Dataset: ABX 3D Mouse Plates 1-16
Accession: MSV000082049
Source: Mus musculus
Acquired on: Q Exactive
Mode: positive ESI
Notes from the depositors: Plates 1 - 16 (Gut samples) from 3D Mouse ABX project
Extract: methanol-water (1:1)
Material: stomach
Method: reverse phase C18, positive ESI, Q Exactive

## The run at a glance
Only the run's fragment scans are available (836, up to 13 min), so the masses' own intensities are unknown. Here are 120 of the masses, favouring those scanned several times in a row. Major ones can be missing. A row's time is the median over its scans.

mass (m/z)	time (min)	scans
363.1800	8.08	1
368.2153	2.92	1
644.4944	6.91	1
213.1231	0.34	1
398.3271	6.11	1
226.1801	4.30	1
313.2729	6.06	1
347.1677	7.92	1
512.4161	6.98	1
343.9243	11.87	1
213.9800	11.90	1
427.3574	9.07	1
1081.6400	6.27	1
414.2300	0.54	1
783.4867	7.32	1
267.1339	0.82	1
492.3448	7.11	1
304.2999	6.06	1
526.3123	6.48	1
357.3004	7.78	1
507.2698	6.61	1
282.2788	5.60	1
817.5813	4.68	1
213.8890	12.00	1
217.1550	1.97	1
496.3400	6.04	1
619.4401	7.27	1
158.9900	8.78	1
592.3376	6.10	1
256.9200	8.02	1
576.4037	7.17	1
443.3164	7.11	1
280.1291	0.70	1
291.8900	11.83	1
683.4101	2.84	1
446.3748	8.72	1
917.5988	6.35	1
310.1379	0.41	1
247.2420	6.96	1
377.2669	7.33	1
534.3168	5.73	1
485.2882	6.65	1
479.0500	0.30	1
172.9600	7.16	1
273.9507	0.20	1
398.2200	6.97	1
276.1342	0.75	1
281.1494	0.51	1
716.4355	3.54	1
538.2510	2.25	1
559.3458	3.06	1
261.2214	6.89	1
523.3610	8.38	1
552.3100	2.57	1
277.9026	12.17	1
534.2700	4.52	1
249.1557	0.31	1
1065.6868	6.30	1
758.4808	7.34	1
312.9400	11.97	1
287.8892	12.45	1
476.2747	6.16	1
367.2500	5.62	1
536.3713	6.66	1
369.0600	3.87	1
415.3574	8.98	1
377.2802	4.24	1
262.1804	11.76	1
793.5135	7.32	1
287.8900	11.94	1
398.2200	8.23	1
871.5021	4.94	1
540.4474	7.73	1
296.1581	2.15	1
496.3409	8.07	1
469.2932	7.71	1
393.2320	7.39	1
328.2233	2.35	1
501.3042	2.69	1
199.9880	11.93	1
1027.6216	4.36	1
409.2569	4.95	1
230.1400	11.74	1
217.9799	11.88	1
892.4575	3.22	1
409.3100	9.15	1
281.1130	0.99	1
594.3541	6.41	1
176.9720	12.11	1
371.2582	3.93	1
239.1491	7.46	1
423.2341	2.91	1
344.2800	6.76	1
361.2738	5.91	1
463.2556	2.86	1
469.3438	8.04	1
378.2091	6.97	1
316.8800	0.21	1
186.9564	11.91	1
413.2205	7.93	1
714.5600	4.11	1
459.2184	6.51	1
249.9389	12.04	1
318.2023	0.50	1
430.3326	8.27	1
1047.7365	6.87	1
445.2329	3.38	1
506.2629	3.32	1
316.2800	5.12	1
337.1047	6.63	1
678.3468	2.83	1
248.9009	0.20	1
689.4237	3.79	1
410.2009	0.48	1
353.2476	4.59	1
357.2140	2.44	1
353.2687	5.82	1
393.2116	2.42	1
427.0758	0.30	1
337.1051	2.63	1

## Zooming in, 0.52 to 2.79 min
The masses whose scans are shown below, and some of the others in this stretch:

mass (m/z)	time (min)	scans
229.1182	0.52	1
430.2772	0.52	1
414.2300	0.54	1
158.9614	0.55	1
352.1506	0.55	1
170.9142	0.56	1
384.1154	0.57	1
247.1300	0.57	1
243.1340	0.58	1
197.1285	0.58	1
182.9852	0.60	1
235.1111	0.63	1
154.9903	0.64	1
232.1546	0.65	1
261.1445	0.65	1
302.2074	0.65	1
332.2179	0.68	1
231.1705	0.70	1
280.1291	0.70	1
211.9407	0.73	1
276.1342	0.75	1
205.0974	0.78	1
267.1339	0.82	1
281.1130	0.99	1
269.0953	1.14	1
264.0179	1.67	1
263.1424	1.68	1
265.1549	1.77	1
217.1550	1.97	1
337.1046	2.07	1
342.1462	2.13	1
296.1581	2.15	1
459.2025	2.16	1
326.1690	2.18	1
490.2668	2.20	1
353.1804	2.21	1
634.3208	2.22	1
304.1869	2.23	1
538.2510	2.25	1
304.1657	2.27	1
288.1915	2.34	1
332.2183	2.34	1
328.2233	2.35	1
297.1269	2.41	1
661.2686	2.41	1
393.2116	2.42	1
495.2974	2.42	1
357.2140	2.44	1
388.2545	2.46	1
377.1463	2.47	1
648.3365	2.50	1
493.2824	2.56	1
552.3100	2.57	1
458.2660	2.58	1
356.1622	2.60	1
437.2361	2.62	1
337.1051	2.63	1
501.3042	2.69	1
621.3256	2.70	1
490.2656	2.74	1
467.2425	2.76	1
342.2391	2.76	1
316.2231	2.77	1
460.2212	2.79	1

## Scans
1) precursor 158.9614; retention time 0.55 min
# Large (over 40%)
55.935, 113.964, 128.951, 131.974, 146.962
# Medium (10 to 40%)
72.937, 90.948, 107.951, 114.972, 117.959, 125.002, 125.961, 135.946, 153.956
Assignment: Likely salt cluster ion.

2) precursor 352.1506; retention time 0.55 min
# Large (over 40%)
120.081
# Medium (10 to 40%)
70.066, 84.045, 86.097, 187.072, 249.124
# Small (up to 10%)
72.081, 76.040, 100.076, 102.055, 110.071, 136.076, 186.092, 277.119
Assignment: [M+H]+ of C16H21N3O6; probably Phe-Glu-Gly, NC(Cc1ccccc1)C(=O)NC(CCC(=O)O)C(=O)NCC(=O)O or a near isomer.
Annotated peaks: 70.066 = C4H8N+ | 84.045 = C4H6NO+ | 86.097 = C5H12N+ | 102.055 = C4H8NO2+ | 120.081 = C8H10N+ | 136.076 = C8H10NO+ | 186.092 = C12H12NO+ | 187.072 = C7H11N2O4+ | 249.124 = C13H17N2O3+ | 277.119 = C14H17N2O4+

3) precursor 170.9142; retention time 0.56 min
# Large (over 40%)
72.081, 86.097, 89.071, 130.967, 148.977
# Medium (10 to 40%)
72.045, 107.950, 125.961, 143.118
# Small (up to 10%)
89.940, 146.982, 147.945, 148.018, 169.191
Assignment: Unknown.

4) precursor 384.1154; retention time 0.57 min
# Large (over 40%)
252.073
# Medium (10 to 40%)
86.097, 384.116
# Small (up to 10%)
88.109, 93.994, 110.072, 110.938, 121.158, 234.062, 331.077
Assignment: [M+H]+ of C14H17N5O8, probably S-N6-succinyladenosine, O=C(O)CC(Nc1ncnc2c1ncn2C1OC(CO)C(O)C1O)C(=O)O.
Structure candidates for C14H17N5O8 [M+H]+, most likely first: S-N6-succinyladenosine, O=C(O)CC(Nc1ncnc2c1ncn2C1OC(CO)C(O)C1O)C(=O)O (0.75) | other (0.25)
Annotated peaks: 86.097 = C5H12N+ | 110.072 = C5H8N3+ | 234.062 = C9H8N5O3+ | 252.073 = C9H10N5O4+ from *n1cnc2c(NC(CC(=O)O)C(=O)O)ncnc21 | 384.116 = C14H18N5O8+ (precursor)

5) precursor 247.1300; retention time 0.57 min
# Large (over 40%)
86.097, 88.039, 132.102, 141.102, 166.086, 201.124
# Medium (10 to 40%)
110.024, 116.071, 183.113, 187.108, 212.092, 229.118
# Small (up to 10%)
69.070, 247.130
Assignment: Ion C10H19N2O5+, likely [M+H]+ of C10H18N2O5; structure open. Likely class: Carboxylic acids and derivatives.
Structure candidates for C10H18N2O5 [M+H]+, most likely first: Asp-Ile, CCC(C)C(NC(=O)C(N)CC(=O)O)C(=O)O (0.23) | aspartylleucine, CC(C)CC(NC(=O)C(N)CC(=O)O)C(=O)O (0.15) | other (0.62)
Annotated peaks: 69.070 = C5H9+ | 86.097 = C5H12N+ | 88.039 = C3H6NO2+ | 110.024 = C5H4NO2+ | 116.071 = C5H10NO2+ | 132.102 = C6H14NO2+ | 141.102 = C7H13N2O+ | 166.086 = C9H12NO2+ | 183.113 = C9H15N2O2+ | 187.108 = C8H15N2O3+ | 201.124 = C9H17N2O3+ | 212.092 = C10H14NO4+ | 229.118 = C10H17N2O4+ | 247.130 = C10H19N2O5+ (precursor)

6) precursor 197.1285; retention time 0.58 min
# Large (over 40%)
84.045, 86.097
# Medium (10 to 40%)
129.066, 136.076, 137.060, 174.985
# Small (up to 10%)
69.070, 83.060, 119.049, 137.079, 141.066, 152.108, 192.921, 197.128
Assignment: Composition C10H17N2O2+; not identified further.
Structure candidates, most likely first: N-(2-hydroxy-3-methylbutyl)-5-oxopyrrolidine-2-carboxamide, CC(C)C(O)CNC(=O)C1CCC(=O)N1 as [M+H-H2O]+ (0.06) | Fasoracetam, O=C1CCC(C(=O)N2CCCCC2)N1 as [M+H]+ (0.06) | N-(3-hydroxypentyl)-5-oxopyrrolidine-2-carboxamide, CCC(O)CCNC(=O)C1CCC(=O)N1 as [M+H-H2O]+ (0.03) | other (0.85)
Annotated peaks: 69.070 = C5H9+ | 84.045 = C4H6NO+ | 86.097 = C5H12N+ | 129.066 = C5H9N2O2+ | 136.076 = C8H10NO+ | 137.060 = C8H9O2+ | 141.066 = C6H9N2O2+ | 152.108 = C9H14NO+ | 197.128 = C10H17N2O2+ (precursor)

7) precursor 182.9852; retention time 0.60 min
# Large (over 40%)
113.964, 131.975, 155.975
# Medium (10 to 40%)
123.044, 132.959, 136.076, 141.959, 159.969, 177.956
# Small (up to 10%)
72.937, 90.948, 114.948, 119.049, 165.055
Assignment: Likely inorganic or metal-containing ion.

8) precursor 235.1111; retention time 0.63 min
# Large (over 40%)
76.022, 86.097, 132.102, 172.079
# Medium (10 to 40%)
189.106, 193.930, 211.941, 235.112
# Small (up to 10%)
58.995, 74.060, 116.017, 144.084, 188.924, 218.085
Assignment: Ion C9H19N2O3S+, likely [M+H]+ of C9H18N2O3S; structure open.
Structure candidates for C9H18N2O3S [M+H]+, most likely first: Cys-Leu, CC(C)CC(NC(=O)C(N)CS)C(=O)O (0.50) | Cysteinyl-Isoleucine, CCC(C)C(NC(=O)C(N)CS)C(=O)O (0.03) | other (0.47)
Annotated peaks: 58.995 = C2H3S+ | 74.060 = C3H8NO+ | 76.022 = C2H6NS+ | 86.097 = C5H12N+ | 116.017 = C4H6NOS+ | 132.102 = C6H14NO2+ | 144.084 = C7H14NS+ | 172.079 = C8H14NOS+ | 189.106 = C8H17N2OS+ | 218.085 = C9H16NO3S+ | 235.112 = C9H19N2O3S+ (precursor)

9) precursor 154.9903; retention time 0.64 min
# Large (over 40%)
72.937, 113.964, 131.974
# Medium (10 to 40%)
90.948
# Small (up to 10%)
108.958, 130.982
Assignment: Likely inorganic or metal-containing ion.

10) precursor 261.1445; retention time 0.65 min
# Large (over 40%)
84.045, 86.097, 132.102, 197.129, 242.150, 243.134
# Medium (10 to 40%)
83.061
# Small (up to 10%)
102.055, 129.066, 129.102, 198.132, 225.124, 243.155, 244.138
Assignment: Ion C11H21N2O5+, likely [M+H]+ of C11H20N2O5; structure open.
Structure candidates for C11H20N2O5 [M+H]+, most likely first: glutamylisoleucine, CCC(C)C(NC(=O)C(N)CCC(=O)O)C(=O)O (0.43) | Glu-Leu, CC(C)CC(NC(=O)C(N)CCC(=O)O)C(=O)O (0.03) | gamma-Glu-Ile, CCC(C)C(NC(=O)CCC(N)C(=O)O)C(=O)O (0.03) | other (0.51)
Annotated peaks: 83.061 = C4H7N2+ | 84.045 = C4H6NO+ | 86.097 = C5H12N+ | 102.055 = C4H8NO2+ | 129.066 = C5H9N2O2+ | 129.102 = C6H13N2O+ | 132.102 = C6H14NO2+ | 197.129 = C10H17N2O2+ | 225.124 = C11H17N2O3+ | 243.134 = C11H19N2O4+

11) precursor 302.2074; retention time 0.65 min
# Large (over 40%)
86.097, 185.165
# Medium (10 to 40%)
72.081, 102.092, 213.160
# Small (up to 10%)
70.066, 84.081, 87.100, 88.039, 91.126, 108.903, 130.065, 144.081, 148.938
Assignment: [M+H]+ of C14H27N3O4; a weak lead is Ile-Val-Ala, CCC(C)C(N)C(=O)NC(C(=O)NC(C)C(=O)O)C(C)C or something close to it.
Structure candidates for C14H27N3O4 [M+H]+, most likely first: Ile-Val-Ala, CCC(C)C(N)C(=O)NC(C(=O)NC(C)C(=O)O)C(C)C (0.24) | Val-Ile-Ala, CCC(C)C(NC(=O)C(N)C(C)C)C(=O)NC(C)C(=O)O (0.04) | Leu-Val-Ala, CC(C)CC(N)C(=O)NC(C(=O)NC(C)C(=O)O)C(C)C (0.03) | other (0.69)
Annotated peaks: 72.081 = C4H10N+ | 86.097 = C5H12N+ | 102.092 = C5H12NO+ | 144.081 = C10H10N+ | 185.165 = C10H21N2O+ | 213.160 = C11H21N2O2+

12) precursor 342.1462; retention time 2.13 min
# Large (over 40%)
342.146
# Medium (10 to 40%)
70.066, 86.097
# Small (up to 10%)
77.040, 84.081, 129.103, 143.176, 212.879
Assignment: Ion C13H25N3NaO4S+, likely [M+Na]+ of C13H25N3O4S; structure open. This ion alone may not settle the call.
Annotated peaks: 70.066 = C4H8N+ | 84.081 = C5H10N+ | 86.097 = C5H12N+ | 129.103 = C6H13N2O+ | 342.146 = C13H25N3NaO4S+ (precursor)

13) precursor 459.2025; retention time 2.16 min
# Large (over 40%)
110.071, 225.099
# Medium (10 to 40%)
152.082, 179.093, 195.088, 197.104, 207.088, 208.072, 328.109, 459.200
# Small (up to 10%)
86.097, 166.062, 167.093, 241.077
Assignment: Ion C18H31N6O6S+, likely [M+H]+ of C18H30N6O6S; structure open.
Structure candidates for C18H30N6O6S [M+H]+, most likely first: CCC(C)C(NC(=O)C(CS)NC(=O)C(Cc1cnc[nH]1)NC(=O)C(N)CO)C(=O)O (in silico) (0.08) | CC(C)CC(NC(=O)C(CS)NC(=O)C(Cc1cnc[nH]1)NC(=O)C(N)CO)C(=O)O (in silico) (0.07) | other (0.85)
Annotated peaks: 86.097 = C5H12N+ | 110.071 = C5H8N3+ | 152.082 = C7H10N3O+ | 166.062 = C7H8N3O2+ | 167.093 = C7H11N4O+ | 179.093 = C8H11N4O+ | 195.088 = C8H11N4O2+ | 197.104 = C8H13N4O2+ | 207.088 = C9H11N4O2+ | 208.072 = C9H10N3O3+ | 225.099 = C9H13N4O3+ | 459.200 = C18H31N6O6S+ (precursor)

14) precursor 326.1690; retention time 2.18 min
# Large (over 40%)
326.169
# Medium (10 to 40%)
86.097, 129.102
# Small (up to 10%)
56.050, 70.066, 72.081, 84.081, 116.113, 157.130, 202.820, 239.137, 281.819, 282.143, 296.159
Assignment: Ion C13H25N3NaO5+, likely [M+Na]+ of C13H25N3O5; structure open. This ion alone may not settle the call.
Annotated peaks: 56.050 = C3H6N+ | 70.066 = C4H8N+ | 72.081 = C4H10N+ | 84.081 = C5H10N+ | 86.097 = C5H12N+ | 129.102 = C6H13N2O+ | 239.137 = C10H20N2NaO3+ | 282.143 = C11H21N3NaO4+ | 296.159 = C12H23N3NaO4+ | 326.169 = C13H25N3NaO5+ (precursor)

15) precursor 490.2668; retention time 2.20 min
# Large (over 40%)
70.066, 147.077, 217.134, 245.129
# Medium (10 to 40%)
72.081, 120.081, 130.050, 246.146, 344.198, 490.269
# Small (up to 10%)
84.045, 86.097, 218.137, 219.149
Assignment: Ion C24H36N5O6+, likely [M+H]+ of C24H35N5O6; structure open.
Structure candidates for C24H35N5O6 [M+H]+, most likely first: CC(C)C(NC(=O)C(Cc1ccccc1)NC(=O)C1CCCN1)C(=O)NC(CCC(N)=O)C(=O)O (in silico) (0.23) | other (0.77)
Annotated peaks: 70.066 = C4H8N+ | 72.081 = C4H10N+ | 120.081 = C8H10N+ | 130.050 = C5H8NO3+ | 147.077 = C5H11N2O3+ | 217.134 = C13H17N2O+ | 245.129 = C14H17N2O2+ | 246.146 = C10H20N3O4+ | 344.198 = C19H26N3O3+ | 490.269 = C24H36N5O6+ (precursor)

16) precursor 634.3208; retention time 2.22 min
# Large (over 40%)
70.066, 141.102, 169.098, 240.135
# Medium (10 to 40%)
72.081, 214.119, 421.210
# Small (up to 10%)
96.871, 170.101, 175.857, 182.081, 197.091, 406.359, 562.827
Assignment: Ion C29H44N7O9+, likely [M+H]+ of C29H43N7O9; structure open. Likely class: Polypeptides.
Structure candidates for C29H43N7O9 [M+H]+, most likely first: CC(NC(=O)C(C)NC(=O)C1CCCN1C(=O)C(CC(N)=O)NC(=O)C(N)C(C)C)C(=O)NC(Cc1ccc(O)cc1)C(=O)O (in silico) (0.17) | other (0.83)
Annotated peaks: 70.066 = C4H8N+ | 72.081 = C4H10N+ | 141.102 = C7H13N2O+ | 169.098 = C8H13N2O2+ | 182.081 = C9H12NO3+ | 214.119 = C9H16N3O3+ | 240.135 = C11H18N3O3+ | 421.210 = C20H29N4O6+

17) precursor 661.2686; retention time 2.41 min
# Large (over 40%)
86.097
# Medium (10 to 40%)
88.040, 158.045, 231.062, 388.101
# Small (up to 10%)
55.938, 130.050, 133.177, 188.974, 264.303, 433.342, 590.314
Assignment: Ion C26H41N6O14+, likely [M+H]+ of C26H40N6O14; structure open. This scan alone may not settle the call.
Structure candidates for C26H40N6O14 [M+H]+, most likely first: CCC(C)C(NC(=O)C(CC(=O)O)NC(=O)C(CC(=O)O)NC(=O)C(CC(=O)O)NC(C)=O)C(=O)NC(C)C(=O)NC(C)C(=O)O (in silico) (0.16) | other (0.84)
Annotated peaks: 86.097 = C5H12N+ | 88.040 = C3H6NO2+ | 130.050 = C5H8NO3+ | 158.045 = C6H8NO4+ | 231.062 = C8H11N2O6+ | 388.101 = C16H20O11+•

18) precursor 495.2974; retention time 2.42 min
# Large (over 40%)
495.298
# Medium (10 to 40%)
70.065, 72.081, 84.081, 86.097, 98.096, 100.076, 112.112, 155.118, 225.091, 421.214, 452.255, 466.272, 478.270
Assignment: Ion C28H39N4O4+, likely [M+H]+ of C28H38N4O4; structure open.
Structure candidates for C28H38N4O4 [M+H]+, most likely first: O=C1CC2NCCCNCCCCN(CCCN1)C(=O)CCc1ccc(O)c(c1)Oc1ccc2cc1 (in silico) (0.17) | O=C1CC2NCCCNCCCCN(CCCN1)C(=O)C(Cc1ccc(O)cc1)c1cc2ccc1O (in silico) (0.03) | other (0.80)
Annotated peaks: 70.065 = C4H8N+ | 72.081 = C4H10N+ | 84.081 = C5H10N+ | 86.097 = C5H12N+ | 98.096 = C6H12N+ | 100.076 = C5H10NO+ | 112.112 = C7H14N+ | 155.118 = C8H15N2O+ | 225.091 = C15H13O2+ | 421.214 = C25H29N2O4+ | 452.255 = C26H34N3O4+ | 466.272 = C27H36N3O4+ | 478.270 = C28H36N3O4+ | 495.298 = C28H39N4O4+ (precursor)

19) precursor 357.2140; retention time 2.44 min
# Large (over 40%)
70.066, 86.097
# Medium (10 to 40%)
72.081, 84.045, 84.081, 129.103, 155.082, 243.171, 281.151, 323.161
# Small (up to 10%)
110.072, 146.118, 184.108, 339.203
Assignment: Ion C16H29N4O5+, likely [M+H]+ of C16H28N4O5; structure open.
Annotated peaks: 70.066 = C4H8N+ | 72.081 = C4H10N+ | 84.045 = C4H6NO+ | 84.081 = C5H10N+ | 86.097 = C5H12N+ | 110.072 = C5H8N3+ | 129.103 = C6H13N2O+ | 146.118 = C7H16NO2+ | 155.082 = C7H11N2O2+ | 184.108 = C8H14N3O2+ | 243.171 = C12H23N2O3+ | 281.151 = C14H21N2O4+ | 339.203 = C16H27N4O4+

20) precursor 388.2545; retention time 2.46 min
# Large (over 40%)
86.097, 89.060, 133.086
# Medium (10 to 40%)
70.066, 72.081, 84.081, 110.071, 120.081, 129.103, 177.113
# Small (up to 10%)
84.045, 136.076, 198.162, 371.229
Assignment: Composition C16H38NO9+; not identified further.
Annotated peaks: 89.060 = C4H9O2+ | 133.086 = C6H13O3+ | 177.113 = C8H17O4+ | 371.229 = C16H35O9+

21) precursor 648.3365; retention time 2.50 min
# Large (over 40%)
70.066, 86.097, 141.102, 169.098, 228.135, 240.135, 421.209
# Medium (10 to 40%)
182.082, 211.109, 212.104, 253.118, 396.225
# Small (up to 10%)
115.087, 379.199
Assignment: Ion C30H46N7O9+, likely [M+H]+ of C30H45N7O9; structure open.
Structure candidates for C30H45N7O9 [M+H]+, most likely first: CC(C)CC(N)C(=O)NC(CC(N)=O)C(=O)N1CCCC1C(=O)NC(C)C(=O)NC(C)C(=O)NC(Cc1ccc(O)cc1)C(=O)O (in silico) (0.15) | other (0.85)
Annotated peaks: 70.066 = C4H8N+ | 86.097 = C5H12N+ | 115.087 = C5H11N2O+ | 141.102 = C7H13N2O+ | 169.098 = C8H13N2O2+ | 182.082 = C9H12NO3+ | 211.109 = C10H15N2O3+ | 212.104 = C9H14N3O3+ | 228.135 = C10H18N3O3+ | 240.135 = C11H18N3O3+ | 253.118 = C12H17N2O4+ | 379.199 = C18H27N4O5+ | 421.209 = C20H29N4O6+

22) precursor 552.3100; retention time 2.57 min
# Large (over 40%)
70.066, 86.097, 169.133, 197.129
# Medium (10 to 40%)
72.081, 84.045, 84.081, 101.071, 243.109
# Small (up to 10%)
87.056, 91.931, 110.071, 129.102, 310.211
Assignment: Ranked ion formulas (unconfirmed): C28H46N3O6S+ 0.38. By mass alone: 129.102 C6H13N2O+, 110.071 C5H8N3+, 101.071 C4H9N2O+, 87.056 C3H7N2O+, 86.097 C5H12N+, 84.081 C5H10N+, 84.045 C4H6NO+, 72.081 C4H10N+, 70.066 C4H8N+.

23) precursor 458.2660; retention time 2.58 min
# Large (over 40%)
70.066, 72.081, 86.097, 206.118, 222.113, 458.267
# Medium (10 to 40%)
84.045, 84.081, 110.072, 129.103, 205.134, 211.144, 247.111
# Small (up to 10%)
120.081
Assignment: Ion C25H36N3O5+, likely [M+H]+ of C25H35N3O5; structure open. Likely class: Phenols.
Annotated peaks: 70.066 = C4H8N+ | 72.081 = C4H10N+ | 84.045 = C4H6NO+ | 84.081 = C5H10N+ | 86.097 = C5H12N+ | 110.072 = C5H8N3+ | 120.081 = C8H10N+ | 129.103 = C6H13N2O+ | 205.134 = C12H17N2O+ | 206.118 = C12H16NO2+ | 211.144 = C11H19N2O2+ | 222.113 = C12H16NO3+ | 247.111 = C18H15O+ | 458.267 = C25H36N3O5+ (precursor)

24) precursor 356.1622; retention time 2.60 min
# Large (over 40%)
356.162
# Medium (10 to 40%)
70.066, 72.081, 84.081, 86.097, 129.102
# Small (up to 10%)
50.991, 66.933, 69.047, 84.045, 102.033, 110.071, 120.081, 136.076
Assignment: Ion C14H27N3NaO4S+, likely [M+Na]+ of C14H27N3O4S; structure open.
Structure candidates for C14H27N3O4S [M+Na]+, most likely first: Ala-Ile-Met, CCC(C)C(NC(=O)C(C)N)C(=O)NC(CCSC)C(=O)O (0.10) | Ala-Leu-Met, CSCCC(NC(=O)C(CC(C)C)NC(=O)C(C)N)C(=O)O (0.05) | other (0.85)
Annotated peaks: 70.066 = C4H8N+ | 72.081 = C4H10N+ | 84.045 = C4H6NO+ | 84.081 = C5H10N+ | 86.097 = C5H12N+ | 110.071 = C5H8N3+ | 120.081 = C8H10N+ | 129.102 = C6H13N2O+ | 136.076 = C8H10NO+ | 356.162 = C14H27N3NaO4S+ (precursor)

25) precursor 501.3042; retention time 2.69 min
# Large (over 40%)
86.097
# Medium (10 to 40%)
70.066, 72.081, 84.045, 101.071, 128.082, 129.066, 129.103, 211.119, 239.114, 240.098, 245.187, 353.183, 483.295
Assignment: Ion C22H41N6O7+, likely [M+H]+ of C22H40N6O7; structure open.
Annotated peaks: 70.066 = C4H8N+ | 72.081 = C4H10N+ | 84.045 = C4H6NO+ | 86.097 = C5H12N+ | 101.071 = C4H9N2O+ | 128.082 = C5H10N3O+ | 129.066 = C5H9N2O2+ | 129.103 = C6H13N2O+ | 239.114 = C10H15N4O3+ | 240.098 = C10H14N3O4+ | 245.187 = C12H25N2O3+ | 353.183 = C16H25N4O5+ | 483.295 = C22H39N6O6+

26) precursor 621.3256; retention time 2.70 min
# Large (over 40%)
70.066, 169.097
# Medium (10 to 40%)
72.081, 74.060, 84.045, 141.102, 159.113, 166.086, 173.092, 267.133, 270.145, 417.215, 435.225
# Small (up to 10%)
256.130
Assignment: Ion C29H45N6O9+, likely [M+H]+ of C29H44N6O9; structure open.
Structure candidates for C29H44N6O9 [M+H]+, most likely first: CC(NC(=O)C1CCCN1C(=O)C(CO)NC(=O)C(N)C(C)C)C(=O)NC(C(=O)NC(Cc1ccccc1)C(=O)O)C(C)O (in silico) (0.12) | other (0.88)
Annotated peaks: 70.066 = C4H8N+ | 72.081 = C4H10N+ | 74.060 = C3H8NO+ | 84.045 = C4H6NO+ | 141.102 = C7H13N2O+ | 159.113 = C7H15N2O2+ | 166.086 = C9H12NO2+ | 169.097 = C8H13N2O2+ | 173.092 = C7H13N2O3+ | 256.130 = C11H18N3O4+ | 267.133 = C11H17N5O3+• | 270.145 = C12H20N3O4+ | 435.225 = C21H31N4O6+

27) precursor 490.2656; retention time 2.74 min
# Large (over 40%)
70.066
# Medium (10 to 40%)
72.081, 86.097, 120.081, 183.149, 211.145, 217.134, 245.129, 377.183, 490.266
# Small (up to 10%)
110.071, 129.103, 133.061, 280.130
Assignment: Ion C24H36N5O6+, likely [M+H]+ of C24H35N5O6; structure open.
Structure candidates for C24H35N5O6 [M+H]+, most likely first: CC(C)CC(N)C(=O)N1CCCC1C(=O)NC(Cc1ccccc1)C(=O)NC(CC(N)=O)C(=O)O (in silico) (0.09) | CCC(C)C(N)C(=O)N1CCCC1C(=O)NC(Cc1ccccc1)C(=O)NC(CC(N)=O)C(=O)O (in silico) (0.06) | other (0.85)
Annotated peaks: 70.066 = C4H8N+ | 72.081 = C4H10N+ | 86.097 = C5H12N+ | 110.071 = C5H8N3+ | 120.081 = C8H10N+ | 129.103 = C6H13N2O+ | 133.061 = C4H9N2O3+ | 183.149 = C10H19N2O+ | 211.145 = C11H19N2O2+ | 217.134 = C13H17N2O+ | 245.129 = C14H17N2O2+ | 280.130 = C13H18N3O4+ | 377.183 = C18H25N4O5+ | 490.266 = C24H36N5O6+ (precursor)

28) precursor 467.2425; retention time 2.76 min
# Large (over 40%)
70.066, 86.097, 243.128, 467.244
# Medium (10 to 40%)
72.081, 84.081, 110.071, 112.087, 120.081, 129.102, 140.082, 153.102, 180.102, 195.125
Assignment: Ranked ion formulas (unconfirmed): C21H35N6O4S+ 0.17. By mass alone: 153.102 C8H13N2O+, 140.082 C6H10N3O+, 129.102 C6H13N2O+, 120.081 C8H10N+, 112.087 C5H10N3+, 110.071 C5H8N3+, 86.097 C5H12N+, 84.081 C5H10N+, 72.081 C4H10N+, 70.066 C4H8N+.

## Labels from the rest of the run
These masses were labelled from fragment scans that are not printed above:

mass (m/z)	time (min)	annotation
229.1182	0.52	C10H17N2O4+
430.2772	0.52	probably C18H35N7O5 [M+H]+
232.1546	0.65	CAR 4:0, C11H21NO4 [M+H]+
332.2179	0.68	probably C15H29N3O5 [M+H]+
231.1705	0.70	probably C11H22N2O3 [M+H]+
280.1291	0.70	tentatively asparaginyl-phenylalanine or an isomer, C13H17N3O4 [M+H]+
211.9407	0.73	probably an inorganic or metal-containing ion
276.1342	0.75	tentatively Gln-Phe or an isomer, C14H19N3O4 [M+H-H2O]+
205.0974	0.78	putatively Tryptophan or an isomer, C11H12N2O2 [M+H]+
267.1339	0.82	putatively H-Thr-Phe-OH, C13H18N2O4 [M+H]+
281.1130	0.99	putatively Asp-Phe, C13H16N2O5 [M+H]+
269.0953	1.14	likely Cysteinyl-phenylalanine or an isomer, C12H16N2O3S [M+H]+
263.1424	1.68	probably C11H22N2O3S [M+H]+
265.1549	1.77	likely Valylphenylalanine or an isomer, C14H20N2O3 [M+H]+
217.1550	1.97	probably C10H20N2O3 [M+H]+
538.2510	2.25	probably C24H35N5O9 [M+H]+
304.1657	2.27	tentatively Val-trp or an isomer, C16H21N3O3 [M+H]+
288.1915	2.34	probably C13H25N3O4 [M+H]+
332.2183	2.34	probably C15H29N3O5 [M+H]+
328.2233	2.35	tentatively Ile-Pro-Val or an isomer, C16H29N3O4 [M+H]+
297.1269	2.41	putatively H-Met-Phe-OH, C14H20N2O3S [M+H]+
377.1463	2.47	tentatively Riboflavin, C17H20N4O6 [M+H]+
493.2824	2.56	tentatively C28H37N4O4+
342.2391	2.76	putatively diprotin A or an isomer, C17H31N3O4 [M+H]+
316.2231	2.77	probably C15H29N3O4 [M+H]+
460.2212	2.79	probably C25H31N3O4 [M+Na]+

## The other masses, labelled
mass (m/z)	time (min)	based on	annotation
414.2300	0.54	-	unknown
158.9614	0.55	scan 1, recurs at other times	probably a salt cluster ion (perhaps background, or a peak's tail)
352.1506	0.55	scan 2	likely Phe-Glu-Gly or an isomer, C16H21N3O6 [M+H]+
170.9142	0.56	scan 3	unknown
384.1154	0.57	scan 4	likely S-N6-succinyladenosine, C14H17N5O8 [M+H]+
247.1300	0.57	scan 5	probably C10H18N2O5 [M+H]+
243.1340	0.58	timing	probably [M+H-H2O]+ of the molecule that gives 261.1445 (C11H20N2O5)
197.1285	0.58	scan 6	C10H17N2O2+
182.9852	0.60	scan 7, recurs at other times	probably an inorganic or metal-containing ion (perhaps background, or a peak's tail)
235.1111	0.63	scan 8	probably C9H18N2O3S [M+H]+
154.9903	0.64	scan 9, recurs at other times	probably an inorganic or metal-containing ion (perhaps background, or a peak's tail)
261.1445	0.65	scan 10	probably C11H20N2O5 [M+H]+
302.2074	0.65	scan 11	tentatively Ile-Val-Ala or an isomer, C14H27N3O4 [M+H]+
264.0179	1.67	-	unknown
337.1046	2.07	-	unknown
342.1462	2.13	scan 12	probably C13H25N3O4S [M+Na]+
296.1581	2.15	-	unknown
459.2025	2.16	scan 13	probably C18H30N6O6S [M+H]+
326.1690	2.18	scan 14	probably C13H25N3O5 [M+Na]+
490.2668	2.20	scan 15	probably C24H35N5O6 [M+H]+
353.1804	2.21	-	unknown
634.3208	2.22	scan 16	probably C29H43N7O9 [M+H]+
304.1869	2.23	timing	probably [M+H]+ of the molecule that gives 326.1690 (C13H25N3O5)
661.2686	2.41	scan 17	probably C26H40N6O14 [M+H]+
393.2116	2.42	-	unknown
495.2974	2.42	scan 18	probably C28H38N4O4 [M+H]+
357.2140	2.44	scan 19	probably C16H28N4O5 [M+H]+
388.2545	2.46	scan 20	C16H38NO9+
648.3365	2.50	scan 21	probably C30H45N7O9 [M+H]+
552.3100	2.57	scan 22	unknown
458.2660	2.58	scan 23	probably C25H35N3O5 [M+H]+
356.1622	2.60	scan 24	probably C14H27N3O4S [M+Na]+
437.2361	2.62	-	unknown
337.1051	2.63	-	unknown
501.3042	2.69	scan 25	probably C22H40N6O7 [M+H]+
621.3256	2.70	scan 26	probably C29H44N6O9 [M+H]+
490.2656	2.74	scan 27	probably C24H35N5O6 [M+H]+
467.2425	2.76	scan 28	unknown

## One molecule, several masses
- At 0.65 min, 2 masses probably come from one molecule, C11H20N2O5: 261.1445 [M+H]+ and 243.1340 [M+H-H2O]+.
- At 2.18 min, 2 masses probably come from one molecule, C13H25N3O5: 326.1690 [M+Na]+ and 304.1869 [M+H]+.